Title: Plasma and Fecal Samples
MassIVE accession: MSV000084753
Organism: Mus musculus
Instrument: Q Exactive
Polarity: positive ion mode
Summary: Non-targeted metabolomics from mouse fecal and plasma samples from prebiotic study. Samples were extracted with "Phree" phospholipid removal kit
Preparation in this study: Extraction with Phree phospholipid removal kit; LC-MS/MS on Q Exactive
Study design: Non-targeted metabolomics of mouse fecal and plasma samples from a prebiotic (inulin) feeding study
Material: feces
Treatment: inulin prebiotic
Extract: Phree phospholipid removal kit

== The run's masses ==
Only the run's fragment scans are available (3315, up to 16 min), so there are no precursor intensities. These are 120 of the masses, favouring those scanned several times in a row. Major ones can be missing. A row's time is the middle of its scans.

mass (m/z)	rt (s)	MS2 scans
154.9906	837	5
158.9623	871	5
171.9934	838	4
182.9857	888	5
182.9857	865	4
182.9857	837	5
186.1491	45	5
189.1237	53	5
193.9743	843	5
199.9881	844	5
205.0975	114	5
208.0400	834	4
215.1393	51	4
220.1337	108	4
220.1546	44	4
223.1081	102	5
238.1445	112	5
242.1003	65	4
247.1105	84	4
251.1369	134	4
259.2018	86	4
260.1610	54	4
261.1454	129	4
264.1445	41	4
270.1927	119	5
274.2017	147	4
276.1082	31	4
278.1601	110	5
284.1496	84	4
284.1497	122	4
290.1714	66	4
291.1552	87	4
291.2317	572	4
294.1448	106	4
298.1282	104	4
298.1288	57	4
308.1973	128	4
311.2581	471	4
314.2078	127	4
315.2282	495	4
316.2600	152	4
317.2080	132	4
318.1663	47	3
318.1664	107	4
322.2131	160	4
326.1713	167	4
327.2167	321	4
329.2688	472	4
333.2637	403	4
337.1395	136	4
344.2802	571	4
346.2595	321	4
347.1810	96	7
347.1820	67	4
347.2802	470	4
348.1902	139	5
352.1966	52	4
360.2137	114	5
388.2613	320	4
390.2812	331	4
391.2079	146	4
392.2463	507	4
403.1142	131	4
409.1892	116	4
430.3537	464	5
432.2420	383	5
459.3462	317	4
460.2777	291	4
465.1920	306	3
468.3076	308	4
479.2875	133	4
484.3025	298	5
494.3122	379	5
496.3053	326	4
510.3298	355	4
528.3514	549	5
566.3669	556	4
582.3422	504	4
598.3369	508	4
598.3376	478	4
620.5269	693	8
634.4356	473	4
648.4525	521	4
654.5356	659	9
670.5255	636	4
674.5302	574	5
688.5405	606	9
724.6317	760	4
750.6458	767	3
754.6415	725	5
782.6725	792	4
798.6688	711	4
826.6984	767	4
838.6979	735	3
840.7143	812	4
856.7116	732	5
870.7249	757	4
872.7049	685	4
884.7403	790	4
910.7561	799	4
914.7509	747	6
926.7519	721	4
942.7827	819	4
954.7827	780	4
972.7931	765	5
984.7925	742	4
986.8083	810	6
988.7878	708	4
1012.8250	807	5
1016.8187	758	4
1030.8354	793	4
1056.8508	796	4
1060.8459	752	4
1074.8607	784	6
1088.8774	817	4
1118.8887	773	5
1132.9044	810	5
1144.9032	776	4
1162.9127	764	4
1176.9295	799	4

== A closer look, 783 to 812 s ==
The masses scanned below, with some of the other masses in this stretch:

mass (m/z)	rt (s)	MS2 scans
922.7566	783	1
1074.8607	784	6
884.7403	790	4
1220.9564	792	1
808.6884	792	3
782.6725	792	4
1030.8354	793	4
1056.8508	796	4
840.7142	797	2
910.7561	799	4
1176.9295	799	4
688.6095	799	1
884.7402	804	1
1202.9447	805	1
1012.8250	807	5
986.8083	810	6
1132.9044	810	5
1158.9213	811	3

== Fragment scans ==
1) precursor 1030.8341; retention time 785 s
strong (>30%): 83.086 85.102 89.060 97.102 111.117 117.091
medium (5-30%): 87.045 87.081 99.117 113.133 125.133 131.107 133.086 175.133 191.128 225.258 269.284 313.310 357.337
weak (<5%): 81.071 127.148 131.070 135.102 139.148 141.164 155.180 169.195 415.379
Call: Small ions: 111.117 C8H15+, 97.102 C7H13+, 89.060 C4H9O2+, 85.102 C6H13+, 83.086 C6H11+. Often a marker: 89.060 (polyethylene glycol unit); isomers are possible. Formula: undetermined. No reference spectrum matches.

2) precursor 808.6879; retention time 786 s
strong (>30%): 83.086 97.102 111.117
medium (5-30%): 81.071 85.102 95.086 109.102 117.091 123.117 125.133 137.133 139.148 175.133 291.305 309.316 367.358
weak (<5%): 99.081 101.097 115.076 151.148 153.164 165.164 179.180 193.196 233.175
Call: Small ions: 117.091 C6H13O2+, 111.117 C8H15+, 97.102 C7H13+, 95.086 C7H11+, 83.086 C6H11+. Formula: undetermined. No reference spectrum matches.

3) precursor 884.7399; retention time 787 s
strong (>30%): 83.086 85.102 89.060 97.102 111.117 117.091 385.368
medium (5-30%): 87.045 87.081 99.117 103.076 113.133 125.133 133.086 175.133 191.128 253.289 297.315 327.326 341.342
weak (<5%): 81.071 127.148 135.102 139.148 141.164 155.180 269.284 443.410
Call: Best ion formula, uncertain: C48H102NO12+. (p = 0.69)

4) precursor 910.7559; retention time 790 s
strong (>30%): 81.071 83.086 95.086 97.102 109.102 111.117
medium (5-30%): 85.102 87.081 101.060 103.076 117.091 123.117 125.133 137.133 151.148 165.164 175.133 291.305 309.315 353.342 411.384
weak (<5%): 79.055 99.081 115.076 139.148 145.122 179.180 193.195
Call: Best ion formula, uncertain: C50H104NO12+. This ion alone may not settle the call. (p = 0.57)

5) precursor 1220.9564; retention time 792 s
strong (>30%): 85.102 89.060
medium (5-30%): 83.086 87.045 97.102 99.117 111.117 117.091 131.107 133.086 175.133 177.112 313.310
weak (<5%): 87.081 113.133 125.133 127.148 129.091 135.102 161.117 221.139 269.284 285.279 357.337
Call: Small ions: 133.086 C6H13O3+, 117.091 C6H13O2+, 97.102 C7H13+, 89.060 C4H9O2+, 85.102 C6H13+. Often a marker: 133.086 (polyethylene glycol unit), 89.060 (polyethylene glycol unit); isomers are possible. Formula: undetermined. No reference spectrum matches.

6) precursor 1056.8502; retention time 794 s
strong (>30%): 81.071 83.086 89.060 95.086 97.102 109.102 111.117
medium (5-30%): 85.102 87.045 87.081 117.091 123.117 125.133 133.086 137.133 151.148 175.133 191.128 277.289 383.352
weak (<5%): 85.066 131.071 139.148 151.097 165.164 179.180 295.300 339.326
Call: Small ions: 111.117 C8H15+, 97.102 C7H13+, 95.086 C7H11+, 83.086 C6H11+, 81.071 C6H9+. Formula: undetermined. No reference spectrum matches.

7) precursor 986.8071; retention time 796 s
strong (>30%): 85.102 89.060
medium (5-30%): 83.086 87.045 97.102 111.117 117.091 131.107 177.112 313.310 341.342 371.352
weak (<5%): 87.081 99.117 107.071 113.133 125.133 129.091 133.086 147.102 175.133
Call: Best ion formula, uncertain: C53H112NO14+. (p = 0.58)

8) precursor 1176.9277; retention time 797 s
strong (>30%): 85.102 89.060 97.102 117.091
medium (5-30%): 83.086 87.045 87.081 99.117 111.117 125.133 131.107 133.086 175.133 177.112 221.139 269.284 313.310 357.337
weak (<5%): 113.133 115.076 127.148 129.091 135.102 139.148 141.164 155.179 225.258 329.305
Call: Small ions: 117.091 C6H13O2+, 97.102 C7H13+, 89.060 C4H9O2+, 85.102 C6H13+, 83.086 C6H11+. Often a marker: 89.060 (polyethylene glycol unit); isomers are possible. Formula: undetermined. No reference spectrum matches.

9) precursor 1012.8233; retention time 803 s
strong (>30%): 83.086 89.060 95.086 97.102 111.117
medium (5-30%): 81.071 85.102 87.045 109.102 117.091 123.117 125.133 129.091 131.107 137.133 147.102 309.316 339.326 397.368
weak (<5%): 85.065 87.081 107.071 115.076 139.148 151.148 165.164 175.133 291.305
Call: Small ions: 111.117 C8H15+, 97.102 C7H13+, 95.086 C7H11+, 89.060 C4H9O2+, 83.086 C6H11+. Often a marker: 89.060 (polyethylene glycol unit); isomers are possible. Formula: undetermined. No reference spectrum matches.

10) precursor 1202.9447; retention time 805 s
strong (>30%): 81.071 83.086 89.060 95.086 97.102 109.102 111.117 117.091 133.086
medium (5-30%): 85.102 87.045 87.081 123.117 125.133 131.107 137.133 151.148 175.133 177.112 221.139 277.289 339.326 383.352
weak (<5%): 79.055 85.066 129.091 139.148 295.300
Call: Small ions: 111.117 C8H15+, 97.102 C7H13+, 95.086 C7H11+, 89.060 C4H9O2+, 83.086 C6H11+. Often a marker: 89.060 (polyethylene glycol unit); isomers are possible. Formula: undetermined. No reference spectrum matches.

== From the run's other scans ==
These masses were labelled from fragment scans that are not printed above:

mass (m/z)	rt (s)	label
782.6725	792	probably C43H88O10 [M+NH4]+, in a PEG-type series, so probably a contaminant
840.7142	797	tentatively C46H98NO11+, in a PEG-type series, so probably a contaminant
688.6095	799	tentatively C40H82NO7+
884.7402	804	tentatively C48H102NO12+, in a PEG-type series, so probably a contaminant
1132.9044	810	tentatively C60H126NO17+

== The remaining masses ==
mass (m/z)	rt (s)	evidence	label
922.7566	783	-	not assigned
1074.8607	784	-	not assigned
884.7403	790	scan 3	tentatively C48H102NO12+, in a PEG-type series, so probably a contaminant
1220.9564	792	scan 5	not assigned
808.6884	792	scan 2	not assigned
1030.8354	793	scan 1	not assigned
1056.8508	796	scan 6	not assigned
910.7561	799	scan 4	tentatively C50H104NO12+, in a PEG-type series, so probably a contaminant
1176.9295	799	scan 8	not assigned
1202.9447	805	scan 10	not assigned
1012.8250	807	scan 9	not assigned
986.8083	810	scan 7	tentatively C53H112NO14+
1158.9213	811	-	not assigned